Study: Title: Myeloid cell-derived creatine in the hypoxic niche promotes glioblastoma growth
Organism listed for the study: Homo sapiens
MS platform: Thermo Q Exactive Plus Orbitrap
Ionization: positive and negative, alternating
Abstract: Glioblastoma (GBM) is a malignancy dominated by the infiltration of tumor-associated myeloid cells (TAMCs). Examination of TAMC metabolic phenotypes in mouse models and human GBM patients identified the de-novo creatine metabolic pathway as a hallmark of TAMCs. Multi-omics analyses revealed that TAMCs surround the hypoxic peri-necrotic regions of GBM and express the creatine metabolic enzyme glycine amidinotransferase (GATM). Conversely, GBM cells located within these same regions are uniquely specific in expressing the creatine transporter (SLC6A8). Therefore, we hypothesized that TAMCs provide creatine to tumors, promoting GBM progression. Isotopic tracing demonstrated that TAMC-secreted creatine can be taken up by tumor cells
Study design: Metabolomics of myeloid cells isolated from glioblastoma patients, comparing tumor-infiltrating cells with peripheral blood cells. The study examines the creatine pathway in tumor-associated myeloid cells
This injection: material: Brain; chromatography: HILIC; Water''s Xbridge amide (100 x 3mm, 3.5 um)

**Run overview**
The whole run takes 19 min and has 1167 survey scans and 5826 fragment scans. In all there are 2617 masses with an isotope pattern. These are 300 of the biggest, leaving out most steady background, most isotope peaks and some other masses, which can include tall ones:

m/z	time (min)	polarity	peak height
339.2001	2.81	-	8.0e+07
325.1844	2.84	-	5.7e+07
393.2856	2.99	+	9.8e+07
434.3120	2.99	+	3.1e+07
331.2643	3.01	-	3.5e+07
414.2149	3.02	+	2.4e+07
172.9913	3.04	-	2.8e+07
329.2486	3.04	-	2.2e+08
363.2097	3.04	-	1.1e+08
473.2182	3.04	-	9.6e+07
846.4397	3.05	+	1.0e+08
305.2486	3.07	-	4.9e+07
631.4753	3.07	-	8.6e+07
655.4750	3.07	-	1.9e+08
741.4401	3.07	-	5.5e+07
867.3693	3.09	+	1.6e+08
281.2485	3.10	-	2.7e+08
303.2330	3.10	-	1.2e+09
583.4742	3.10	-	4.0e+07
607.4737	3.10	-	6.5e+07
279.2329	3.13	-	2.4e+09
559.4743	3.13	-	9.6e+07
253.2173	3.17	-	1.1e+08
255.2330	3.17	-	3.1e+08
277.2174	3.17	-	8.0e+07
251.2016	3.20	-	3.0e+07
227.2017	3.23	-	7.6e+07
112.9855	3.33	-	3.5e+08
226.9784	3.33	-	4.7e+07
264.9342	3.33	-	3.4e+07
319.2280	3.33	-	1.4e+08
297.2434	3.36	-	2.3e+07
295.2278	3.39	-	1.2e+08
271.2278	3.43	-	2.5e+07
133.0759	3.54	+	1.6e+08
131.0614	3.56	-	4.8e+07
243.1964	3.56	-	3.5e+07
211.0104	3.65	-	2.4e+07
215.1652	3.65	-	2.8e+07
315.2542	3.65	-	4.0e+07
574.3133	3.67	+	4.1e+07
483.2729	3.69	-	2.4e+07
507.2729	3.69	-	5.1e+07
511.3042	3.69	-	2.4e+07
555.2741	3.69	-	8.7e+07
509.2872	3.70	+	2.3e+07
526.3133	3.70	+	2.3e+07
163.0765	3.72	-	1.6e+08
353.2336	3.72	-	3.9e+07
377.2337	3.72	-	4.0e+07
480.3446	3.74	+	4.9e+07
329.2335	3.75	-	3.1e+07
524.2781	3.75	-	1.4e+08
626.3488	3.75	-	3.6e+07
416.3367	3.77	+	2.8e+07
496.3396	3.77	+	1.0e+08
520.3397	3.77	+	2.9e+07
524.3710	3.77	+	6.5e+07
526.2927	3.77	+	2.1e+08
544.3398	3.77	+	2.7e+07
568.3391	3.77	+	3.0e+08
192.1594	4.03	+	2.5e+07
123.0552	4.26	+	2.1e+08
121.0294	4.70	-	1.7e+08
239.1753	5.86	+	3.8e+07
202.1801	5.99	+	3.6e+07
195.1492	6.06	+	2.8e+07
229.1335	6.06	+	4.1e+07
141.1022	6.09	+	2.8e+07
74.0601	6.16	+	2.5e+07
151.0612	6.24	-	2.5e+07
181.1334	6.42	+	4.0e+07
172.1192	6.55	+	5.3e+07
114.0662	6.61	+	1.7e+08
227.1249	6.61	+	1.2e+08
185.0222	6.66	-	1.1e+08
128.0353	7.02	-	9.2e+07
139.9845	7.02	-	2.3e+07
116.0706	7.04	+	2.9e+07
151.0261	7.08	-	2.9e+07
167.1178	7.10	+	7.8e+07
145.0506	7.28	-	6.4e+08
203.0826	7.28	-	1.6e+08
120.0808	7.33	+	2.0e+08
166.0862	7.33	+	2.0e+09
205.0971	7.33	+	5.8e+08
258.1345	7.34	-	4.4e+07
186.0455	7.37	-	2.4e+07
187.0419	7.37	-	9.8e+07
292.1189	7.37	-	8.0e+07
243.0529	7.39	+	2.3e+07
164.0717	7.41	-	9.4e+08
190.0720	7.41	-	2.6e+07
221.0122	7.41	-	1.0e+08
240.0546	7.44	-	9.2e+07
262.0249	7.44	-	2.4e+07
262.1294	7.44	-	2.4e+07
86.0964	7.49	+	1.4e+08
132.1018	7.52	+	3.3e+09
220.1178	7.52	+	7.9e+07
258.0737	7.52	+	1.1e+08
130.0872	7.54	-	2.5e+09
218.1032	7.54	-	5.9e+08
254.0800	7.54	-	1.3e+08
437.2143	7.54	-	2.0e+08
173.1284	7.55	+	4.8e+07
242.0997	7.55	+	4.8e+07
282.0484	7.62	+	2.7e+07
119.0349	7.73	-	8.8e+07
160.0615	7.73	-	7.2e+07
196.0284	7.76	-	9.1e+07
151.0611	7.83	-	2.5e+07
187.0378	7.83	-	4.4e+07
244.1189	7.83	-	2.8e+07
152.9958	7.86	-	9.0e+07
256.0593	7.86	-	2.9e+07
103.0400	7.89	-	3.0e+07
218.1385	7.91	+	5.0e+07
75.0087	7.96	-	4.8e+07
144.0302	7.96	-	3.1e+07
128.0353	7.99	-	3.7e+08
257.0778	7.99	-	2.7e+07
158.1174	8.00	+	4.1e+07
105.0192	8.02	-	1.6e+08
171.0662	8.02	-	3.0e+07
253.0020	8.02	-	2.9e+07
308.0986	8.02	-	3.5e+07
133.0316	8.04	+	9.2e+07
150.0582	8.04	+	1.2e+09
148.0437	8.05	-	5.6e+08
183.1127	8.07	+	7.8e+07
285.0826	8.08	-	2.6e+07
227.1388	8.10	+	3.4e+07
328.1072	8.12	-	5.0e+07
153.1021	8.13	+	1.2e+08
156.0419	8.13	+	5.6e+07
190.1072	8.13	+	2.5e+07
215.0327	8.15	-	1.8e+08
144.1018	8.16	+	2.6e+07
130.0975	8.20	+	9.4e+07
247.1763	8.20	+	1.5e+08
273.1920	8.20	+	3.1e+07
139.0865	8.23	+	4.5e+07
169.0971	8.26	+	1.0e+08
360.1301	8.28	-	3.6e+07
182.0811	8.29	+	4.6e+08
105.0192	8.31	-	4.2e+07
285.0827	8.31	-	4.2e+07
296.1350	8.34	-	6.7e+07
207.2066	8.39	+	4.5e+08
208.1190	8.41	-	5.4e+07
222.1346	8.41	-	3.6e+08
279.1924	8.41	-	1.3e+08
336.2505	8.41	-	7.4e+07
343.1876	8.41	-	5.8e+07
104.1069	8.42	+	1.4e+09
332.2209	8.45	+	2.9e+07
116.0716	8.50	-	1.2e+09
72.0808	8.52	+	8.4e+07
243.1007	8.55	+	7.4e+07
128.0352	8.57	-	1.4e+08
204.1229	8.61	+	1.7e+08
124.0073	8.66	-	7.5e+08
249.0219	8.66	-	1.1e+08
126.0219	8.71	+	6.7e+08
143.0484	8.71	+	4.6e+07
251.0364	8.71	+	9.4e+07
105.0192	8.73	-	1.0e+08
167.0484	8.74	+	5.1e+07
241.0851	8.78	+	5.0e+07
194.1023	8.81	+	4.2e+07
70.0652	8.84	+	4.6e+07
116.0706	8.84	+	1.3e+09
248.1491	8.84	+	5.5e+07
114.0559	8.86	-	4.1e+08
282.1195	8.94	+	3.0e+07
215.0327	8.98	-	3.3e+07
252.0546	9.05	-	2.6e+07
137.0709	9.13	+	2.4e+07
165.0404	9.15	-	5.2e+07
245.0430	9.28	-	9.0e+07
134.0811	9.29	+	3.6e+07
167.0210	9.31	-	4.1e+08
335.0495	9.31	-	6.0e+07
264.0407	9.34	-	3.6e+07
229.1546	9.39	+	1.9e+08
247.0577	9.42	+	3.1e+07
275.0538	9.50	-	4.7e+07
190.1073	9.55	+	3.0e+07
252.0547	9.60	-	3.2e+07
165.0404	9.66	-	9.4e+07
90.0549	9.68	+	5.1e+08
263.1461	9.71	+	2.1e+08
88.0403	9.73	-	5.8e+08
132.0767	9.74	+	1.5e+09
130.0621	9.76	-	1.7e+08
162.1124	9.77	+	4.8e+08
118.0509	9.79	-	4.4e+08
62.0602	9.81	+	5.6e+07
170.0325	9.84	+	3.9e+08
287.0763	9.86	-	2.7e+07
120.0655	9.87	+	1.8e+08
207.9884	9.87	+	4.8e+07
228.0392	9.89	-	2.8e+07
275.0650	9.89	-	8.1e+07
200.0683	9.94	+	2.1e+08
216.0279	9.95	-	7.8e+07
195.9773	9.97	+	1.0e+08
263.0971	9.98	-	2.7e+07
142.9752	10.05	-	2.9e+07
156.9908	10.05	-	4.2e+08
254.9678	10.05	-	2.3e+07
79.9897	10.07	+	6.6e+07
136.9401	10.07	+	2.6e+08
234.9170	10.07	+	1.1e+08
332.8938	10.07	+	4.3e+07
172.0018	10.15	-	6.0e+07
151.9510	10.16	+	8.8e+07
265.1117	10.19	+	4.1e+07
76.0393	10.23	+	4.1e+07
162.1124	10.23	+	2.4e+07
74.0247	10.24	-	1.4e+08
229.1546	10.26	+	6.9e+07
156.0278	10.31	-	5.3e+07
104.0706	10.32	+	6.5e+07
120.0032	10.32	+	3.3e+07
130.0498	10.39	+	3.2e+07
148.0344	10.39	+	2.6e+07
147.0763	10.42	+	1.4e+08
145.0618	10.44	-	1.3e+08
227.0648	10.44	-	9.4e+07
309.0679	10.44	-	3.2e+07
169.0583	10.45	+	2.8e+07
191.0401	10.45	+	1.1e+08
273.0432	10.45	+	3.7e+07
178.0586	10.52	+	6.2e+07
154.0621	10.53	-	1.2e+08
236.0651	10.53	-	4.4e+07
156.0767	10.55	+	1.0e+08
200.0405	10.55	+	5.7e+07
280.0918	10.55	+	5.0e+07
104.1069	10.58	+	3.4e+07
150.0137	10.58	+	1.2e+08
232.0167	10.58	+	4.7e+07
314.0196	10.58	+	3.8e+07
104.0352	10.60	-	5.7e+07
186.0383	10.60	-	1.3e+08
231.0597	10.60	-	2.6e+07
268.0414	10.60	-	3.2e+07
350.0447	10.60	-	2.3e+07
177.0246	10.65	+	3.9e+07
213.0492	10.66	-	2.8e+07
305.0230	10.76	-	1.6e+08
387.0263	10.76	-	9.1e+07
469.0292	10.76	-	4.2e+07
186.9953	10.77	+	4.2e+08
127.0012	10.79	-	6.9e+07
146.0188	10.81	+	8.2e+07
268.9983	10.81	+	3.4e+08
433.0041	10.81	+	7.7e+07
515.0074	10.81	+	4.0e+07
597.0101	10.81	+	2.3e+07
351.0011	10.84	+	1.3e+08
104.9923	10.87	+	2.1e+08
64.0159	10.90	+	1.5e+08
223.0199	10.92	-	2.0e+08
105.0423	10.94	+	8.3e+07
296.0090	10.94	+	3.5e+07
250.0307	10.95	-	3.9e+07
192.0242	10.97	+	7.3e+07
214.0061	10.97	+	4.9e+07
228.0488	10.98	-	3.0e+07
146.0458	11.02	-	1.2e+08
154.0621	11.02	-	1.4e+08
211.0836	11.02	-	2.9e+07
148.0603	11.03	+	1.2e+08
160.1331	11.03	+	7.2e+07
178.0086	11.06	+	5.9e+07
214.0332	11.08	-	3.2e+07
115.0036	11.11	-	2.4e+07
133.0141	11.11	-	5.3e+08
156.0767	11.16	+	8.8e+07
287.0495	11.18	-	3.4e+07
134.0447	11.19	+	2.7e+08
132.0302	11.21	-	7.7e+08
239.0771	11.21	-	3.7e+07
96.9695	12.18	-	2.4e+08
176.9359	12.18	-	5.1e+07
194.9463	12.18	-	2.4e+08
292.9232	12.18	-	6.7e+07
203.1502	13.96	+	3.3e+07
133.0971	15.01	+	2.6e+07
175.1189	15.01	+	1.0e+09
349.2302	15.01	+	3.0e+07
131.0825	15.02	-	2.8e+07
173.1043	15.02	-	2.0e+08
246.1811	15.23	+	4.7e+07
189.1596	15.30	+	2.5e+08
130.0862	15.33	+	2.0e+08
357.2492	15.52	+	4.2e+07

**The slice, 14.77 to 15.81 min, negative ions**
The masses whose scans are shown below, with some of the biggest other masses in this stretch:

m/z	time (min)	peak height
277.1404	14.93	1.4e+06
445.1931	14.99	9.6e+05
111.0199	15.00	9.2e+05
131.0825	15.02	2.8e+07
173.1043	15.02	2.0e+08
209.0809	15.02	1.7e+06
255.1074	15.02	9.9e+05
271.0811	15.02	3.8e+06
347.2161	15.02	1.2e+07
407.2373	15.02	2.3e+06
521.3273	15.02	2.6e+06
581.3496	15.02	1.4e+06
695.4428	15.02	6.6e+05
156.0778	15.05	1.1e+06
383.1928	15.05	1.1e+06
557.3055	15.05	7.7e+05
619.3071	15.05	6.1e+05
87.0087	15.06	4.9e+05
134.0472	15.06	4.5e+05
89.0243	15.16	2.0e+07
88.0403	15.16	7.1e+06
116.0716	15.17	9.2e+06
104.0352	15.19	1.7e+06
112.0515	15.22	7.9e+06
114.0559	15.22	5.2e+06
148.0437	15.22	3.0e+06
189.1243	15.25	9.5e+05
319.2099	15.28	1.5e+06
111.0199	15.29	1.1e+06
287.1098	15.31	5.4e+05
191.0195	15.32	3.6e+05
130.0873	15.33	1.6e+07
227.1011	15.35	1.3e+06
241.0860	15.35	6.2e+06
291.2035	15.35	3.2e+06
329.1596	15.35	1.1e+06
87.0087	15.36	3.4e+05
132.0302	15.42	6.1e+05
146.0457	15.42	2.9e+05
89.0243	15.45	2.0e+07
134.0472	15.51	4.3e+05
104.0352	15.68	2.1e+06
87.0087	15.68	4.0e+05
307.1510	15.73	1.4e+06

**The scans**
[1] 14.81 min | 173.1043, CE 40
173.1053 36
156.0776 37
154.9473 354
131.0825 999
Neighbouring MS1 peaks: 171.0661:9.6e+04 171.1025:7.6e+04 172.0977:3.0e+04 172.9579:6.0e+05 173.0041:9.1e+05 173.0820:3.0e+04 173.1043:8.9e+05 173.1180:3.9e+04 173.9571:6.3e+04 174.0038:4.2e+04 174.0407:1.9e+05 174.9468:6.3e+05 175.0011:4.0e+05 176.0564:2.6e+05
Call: [M-H]- of C6H14N4O2, probably Arginine, NC(N)=NCCCC(N)C(=O)O. The spectrum may be mixed.
Ranked candidates for C6H14N4O2 [M-H]-:
  90% Arginine, NC(N)=NCCCC(N)C(=O)O
  10% other
Assigned peaks:
  m/z 173.1053 precursor
  m/z 131.0825 C5H11N2O2- (CH2N2 lost)

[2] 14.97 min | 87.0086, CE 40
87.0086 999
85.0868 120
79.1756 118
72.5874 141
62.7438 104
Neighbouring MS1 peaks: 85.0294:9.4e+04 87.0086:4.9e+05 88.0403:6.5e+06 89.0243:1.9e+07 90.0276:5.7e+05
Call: Tentative composition C3H3O3-. This ion alone may not settle the call.

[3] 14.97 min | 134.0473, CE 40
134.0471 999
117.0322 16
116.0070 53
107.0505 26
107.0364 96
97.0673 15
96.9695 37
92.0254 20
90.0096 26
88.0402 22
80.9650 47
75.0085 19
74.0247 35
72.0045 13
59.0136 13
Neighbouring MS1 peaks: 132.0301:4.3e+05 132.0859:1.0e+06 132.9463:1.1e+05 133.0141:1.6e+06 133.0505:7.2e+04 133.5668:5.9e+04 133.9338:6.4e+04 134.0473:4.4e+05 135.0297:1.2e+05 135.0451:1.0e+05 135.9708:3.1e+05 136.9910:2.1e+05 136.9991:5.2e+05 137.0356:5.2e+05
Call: Ion formula C5H4N5-; adduct and structure open.

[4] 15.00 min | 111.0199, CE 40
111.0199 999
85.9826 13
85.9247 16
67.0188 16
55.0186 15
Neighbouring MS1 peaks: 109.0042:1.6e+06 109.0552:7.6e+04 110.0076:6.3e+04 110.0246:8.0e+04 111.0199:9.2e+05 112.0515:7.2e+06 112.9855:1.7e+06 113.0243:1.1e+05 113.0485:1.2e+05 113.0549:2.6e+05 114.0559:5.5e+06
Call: Ion formula C4H3N2O2-; adduct and structure open.

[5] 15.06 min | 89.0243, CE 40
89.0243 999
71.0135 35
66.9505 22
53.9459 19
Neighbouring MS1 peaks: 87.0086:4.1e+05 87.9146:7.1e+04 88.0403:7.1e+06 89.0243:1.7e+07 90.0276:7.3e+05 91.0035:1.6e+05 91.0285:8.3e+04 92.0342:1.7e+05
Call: Ion C3H5O3-, likely [M-H]- of C3H6O3; structure open.

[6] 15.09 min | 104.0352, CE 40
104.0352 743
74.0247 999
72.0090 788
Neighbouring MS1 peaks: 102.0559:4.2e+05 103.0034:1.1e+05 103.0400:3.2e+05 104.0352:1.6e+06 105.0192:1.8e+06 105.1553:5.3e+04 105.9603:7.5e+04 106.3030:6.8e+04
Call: [M-H]- of C3H7NO3; a weak lead is SERINE, NC(CO)C(=O)O or something close to it. Class: Carboxylic acids and derivatives.
Ranked candidates for C3H7NO3 [M-H]-:
  44% SERINE, NC(CO)C(=O)O
  56% other
Assigned peaks:
  m/z 104.0352 precursor
  m/z 74.0247 C2H4NO2- (CH2O lost)
  m/z 72.0090 C2H2NO2- (CH4O lost)

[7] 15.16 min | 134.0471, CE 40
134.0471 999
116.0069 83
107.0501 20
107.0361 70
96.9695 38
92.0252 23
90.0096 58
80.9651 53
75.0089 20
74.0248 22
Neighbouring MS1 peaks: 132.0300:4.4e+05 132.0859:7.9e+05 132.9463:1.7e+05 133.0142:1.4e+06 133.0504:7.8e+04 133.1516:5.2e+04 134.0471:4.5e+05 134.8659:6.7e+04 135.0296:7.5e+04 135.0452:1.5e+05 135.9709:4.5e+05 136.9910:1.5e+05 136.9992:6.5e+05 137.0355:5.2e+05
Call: Ion formula C5H4N5-; adduct and structure open.

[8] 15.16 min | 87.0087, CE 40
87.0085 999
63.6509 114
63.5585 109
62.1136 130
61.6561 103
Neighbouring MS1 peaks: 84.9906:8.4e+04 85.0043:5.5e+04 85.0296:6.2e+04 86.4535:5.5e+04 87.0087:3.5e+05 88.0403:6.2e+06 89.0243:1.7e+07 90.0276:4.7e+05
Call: Ion formula C3H3O3-; adduct and structure open. This ion alone may not settle the call.

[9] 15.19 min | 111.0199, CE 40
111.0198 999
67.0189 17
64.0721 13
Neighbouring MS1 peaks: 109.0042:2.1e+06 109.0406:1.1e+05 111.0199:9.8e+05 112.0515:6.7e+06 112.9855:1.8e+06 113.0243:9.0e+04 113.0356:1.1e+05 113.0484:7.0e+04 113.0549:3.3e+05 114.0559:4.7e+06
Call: Ion formula C4H3N2O2-; adduct and structure open. A better scan would help confirm this.

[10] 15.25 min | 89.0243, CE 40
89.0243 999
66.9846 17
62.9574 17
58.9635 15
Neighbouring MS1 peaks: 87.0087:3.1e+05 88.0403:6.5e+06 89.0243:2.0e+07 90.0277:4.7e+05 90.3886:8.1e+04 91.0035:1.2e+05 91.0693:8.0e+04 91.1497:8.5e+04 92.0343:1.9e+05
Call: Tentative composition C3H5O3-.

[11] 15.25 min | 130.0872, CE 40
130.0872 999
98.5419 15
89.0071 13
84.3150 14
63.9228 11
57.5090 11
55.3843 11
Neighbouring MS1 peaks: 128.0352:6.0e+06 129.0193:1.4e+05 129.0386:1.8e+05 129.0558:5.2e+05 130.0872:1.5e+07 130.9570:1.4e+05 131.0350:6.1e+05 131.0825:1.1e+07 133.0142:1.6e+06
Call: Ion formula C6H12NO2-; adduct and structure open. A better scan would help confirm this.

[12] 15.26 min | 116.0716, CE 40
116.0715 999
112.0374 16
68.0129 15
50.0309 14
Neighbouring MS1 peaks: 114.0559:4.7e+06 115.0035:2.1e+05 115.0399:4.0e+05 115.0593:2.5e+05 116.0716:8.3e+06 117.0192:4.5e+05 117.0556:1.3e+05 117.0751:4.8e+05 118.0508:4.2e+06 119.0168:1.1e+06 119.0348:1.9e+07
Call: Tentative composition C5H10NO2-.

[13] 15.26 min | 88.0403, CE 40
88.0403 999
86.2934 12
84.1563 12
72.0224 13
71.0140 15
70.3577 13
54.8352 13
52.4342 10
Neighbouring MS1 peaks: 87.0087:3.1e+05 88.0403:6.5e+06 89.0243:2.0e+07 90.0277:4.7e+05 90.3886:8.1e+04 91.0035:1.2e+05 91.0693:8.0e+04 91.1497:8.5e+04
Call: Ion formula C3H6NO2-; adduct and structure open. May be an in-source fragment.

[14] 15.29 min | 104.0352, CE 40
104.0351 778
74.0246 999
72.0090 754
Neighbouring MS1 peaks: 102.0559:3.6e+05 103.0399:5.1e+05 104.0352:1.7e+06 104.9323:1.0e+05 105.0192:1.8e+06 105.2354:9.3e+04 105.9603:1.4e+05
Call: [M-H]- of C3H7NO3; a weak lead is SERINE, NC(CO)C(=O)O or something close to it.
Ranked candidates for C3H7NO3 [M-H]-:
  44% SERINE, NC(CO)C(=O)O
  56% other
Assigned peaks:
  m/z 104.0351 precursor
  m/z 74.0246 C2H4NO2- (CH2O lost)
  m/z 72.0090 C2H2NO2- (CH4O lost)

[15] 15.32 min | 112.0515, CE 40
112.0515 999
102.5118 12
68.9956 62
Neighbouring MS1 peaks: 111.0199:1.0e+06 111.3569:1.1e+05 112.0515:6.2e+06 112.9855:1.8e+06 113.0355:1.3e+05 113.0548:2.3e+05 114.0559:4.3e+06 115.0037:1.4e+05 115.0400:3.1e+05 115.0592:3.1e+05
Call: Ion formula C4H6N3O-; adduct and structure open. A better scan would help confirm this.

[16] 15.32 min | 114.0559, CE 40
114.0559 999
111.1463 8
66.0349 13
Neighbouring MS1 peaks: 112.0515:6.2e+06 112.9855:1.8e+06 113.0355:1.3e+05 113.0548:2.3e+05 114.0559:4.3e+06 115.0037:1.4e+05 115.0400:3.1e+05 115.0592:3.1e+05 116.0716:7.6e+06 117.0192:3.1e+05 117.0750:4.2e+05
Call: Ion C5H8NO2-, likely [M-H]- of C5H9NO2; structure open. A better scan would help confirm this.
Ranked candidates for C5H9NO2 [M-H]-:
  8% CC(O)CC1NC1=O (in silico)
  6% N-(3-oxo-propylidenyl)-ethanolamine, O=CCC=NCCO
  3% 2-oxo-N-propan-2-ylacetamide, CC(C)NC(=O)C=O
  83% other
Assigned peaks:
  m/z 114.0559 precursor
  m/z 66.0349 C4H4N- (CH4O2 lost)

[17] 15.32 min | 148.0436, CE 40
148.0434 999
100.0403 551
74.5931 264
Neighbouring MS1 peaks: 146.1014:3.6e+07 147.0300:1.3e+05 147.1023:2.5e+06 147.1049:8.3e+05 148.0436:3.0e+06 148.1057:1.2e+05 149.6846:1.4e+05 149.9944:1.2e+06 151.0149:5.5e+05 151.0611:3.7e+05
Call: Ion C5H10NO2S-, likely [M-H]- of C5H11NO2S; structure open. A better scan would help confirm this.
Ranked candidates for C5H11NO2S [M-H]-:
  27% Methionine, CSCCC(N)C(=O)O
  73% other
Assigned peaks:
  m/z 148.0434 precursor
  m/z 100.0403 C4H6NO2- (CH4S lost)

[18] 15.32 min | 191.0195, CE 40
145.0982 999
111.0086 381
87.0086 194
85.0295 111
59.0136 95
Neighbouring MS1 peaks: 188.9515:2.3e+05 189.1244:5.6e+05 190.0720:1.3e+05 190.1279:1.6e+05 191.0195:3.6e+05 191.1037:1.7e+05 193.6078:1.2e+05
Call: Ion formula C6H7O7-; adduct and structure open. Some main peaks are unassigned, so the spectrum may be mixed.

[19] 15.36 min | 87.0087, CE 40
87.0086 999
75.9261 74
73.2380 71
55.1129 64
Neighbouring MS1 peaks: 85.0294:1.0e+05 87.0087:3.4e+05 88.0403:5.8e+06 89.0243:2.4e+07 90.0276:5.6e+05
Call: Ion formula C3H3O3-; adduct and structure open. This ion alone may not settle the call.

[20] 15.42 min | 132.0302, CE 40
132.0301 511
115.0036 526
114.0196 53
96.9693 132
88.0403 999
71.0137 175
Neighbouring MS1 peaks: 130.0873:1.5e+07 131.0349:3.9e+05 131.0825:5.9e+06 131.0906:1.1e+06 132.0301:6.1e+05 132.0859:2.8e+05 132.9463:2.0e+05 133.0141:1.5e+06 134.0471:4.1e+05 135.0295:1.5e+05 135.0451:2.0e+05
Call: Ion formula C4H6NO4-; adduct and structure open. A better scan would help confirm this.
Assigned peaks:
  m/z 132.0301 precursor
  m/z 115.0036 C4H3O4- (NH3 lost)
  m/z 114.0196 C4H4NO3- (H2O lost)
  m/z 88.0403 C3H6NO2- (CO2 lost)
  m/z 71.0137 C3H3O2- (CH3NO2 lost)

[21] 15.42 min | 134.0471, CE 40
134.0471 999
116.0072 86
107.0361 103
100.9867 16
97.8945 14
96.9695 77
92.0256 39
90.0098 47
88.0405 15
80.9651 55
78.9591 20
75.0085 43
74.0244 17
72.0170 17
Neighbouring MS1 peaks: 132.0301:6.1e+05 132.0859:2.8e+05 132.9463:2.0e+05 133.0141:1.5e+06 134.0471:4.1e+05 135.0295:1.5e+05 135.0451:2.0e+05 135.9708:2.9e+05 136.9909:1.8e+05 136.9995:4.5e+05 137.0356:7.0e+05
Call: Ion formula C5H4N5-; adduct and structure open.

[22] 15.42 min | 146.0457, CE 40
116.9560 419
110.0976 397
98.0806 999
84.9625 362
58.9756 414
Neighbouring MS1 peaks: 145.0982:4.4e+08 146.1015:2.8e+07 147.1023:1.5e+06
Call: Tentative composition C5H8NO4-. The spectrum may be mixed.

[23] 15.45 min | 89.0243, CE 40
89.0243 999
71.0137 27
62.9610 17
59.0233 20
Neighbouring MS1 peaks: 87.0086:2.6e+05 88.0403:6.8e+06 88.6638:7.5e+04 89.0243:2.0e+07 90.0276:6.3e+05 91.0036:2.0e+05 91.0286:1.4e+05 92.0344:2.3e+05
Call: Ion C3H5O3-, likely [M-H]- of C3H6O3; structure open.

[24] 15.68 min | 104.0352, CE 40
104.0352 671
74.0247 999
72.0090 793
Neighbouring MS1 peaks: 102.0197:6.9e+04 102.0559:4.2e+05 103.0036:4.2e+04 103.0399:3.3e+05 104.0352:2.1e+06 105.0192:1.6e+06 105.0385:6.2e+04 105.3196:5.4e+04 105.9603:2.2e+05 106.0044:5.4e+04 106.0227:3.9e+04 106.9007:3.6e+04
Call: [M-H]- of C3H7NO3; a weak lead is SERINE, NC(CO)C(=O)O or something close to it.
Ranked candidates for C3H7NO3 [M-H]-:
  48% SERINE, NC(CO)C(=O)O
  10% 2,3-dihydroxypropanamide, NC(=O)C(O)CO
  42% other
Assigned peaks:
  m/z 104.0352 precursor
  m/z 74.0247 C2H4NO2- (CH2O lost)
  m/z 72.0090 C2H2NO2- (CH4O lost)

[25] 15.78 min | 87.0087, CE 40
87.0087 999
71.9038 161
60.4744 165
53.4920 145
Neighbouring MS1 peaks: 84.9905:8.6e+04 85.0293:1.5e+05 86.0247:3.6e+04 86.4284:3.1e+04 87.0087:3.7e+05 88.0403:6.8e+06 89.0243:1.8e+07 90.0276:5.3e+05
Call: Ion formula C3H3O3-; adduct and structure open. This ion alone may not settle the call.

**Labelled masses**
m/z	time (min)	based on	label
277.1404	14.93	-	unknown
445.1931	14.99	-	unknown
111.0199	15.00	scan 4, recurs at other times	probably C4H3N2O2- (perhaps background, or a peak's tail)
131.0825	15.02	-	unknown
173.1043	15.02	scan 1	likely Arginine, C6H14N4O2 [M-H]- (the spectrum may be mixed)
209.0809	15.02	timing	probably [M+Cl]- of the molecule that gives 173.1043 (likely Arginine)
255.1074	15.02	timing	probably [M-H+CH3COONa]- of the molecule that gives 173.1043 (likely Arginine)
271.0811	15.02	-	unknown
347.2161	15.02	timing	probably [2M-H]- of the molecule that gives 173.1043 (likely Arginine)
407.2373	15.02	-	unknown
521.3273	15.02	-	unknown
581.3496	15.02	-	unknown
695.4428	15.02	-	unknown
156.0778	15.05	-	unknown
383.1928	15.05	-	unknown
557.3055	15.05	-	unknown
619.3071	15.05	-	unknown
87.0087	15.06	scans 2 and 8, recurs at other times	tentatively C3H3O3- (perhaps background, or a peak's tail)
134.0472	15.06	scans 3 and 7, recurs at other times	probably C5H4N5- (perhaps background, or a peak's tail)
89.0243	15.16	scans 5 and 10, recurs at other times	probably C3H6O3 [M-H]- (perhaps background, or a peak's tail)
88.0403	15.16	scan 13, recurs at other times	probably C3H6NO2- (perhaps background, or a peak's tail)
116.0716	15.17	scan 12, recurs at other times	tentatively C5H10NO2- (perhaps background, or a peak's tail)
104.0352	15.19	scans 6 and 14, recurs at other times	tentatively SERINE or an isomer, C3H7NO3 [M-H]- (perhaps background, or a peak's tail)
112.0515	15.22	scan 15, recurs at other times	probably C4H6N3O- (perhaps background, or a peak's tail)
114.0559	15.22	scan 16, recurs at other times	probably C5H9NO2 [M-H]- (perhaps background, or a peak's tail)
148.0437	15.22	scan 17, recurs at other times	probably C5H11NO2S [M-H]- (perhaps background, or a peak's tail)
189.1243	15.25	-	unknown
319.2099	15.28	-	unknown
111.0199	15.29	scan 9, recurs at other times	probably C4H3N2O2- (perhaps background, or a peak's tail)
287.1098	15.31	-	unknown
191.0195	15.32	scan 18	probably C6H7O7- (the spectrum may be mixed)
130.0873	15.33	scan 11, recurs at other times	probably C6H12NO2- (perhaps background, or a peak's tail)
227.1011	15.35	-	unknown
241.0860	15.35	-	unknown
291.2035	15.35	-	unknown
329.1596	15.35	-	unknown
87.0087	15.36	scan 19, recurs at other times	probably C3H3O3- (perhaps background, or a peak's tail)
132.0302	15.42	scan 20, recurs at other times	probably C4H6NO4- (perhaps background, or a peak's tail)
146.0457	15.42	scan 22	tentatively C5H8NO4- (the spectrum may be mixed)
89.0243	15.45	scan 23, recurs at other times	probably C3H6O3 [M-H]- (perhaps background, or a peak's tail)
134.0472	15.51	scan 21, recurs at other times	probably C5H4N5- (perhaps background, or a peak's tail)
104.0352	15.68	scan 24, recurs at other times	tentatively SERINE or an isomer, C3H7NO3 [M-H]- (perhaps background, or a peak's tail)
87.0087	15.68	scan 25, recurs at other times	probably C3H3O3- (perhaps background, or a peak's tail)
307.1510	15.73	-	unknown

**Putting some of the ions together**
- At 15.02 min, 4 masses probably come from one molecule, likely Arginine (C6H14N4O2): 173.1043 [M-H]-, 209.0809 [M+Cl]-, 255.1074 [M-H+CH3COONa]- and 347.2161 [2M-H]-.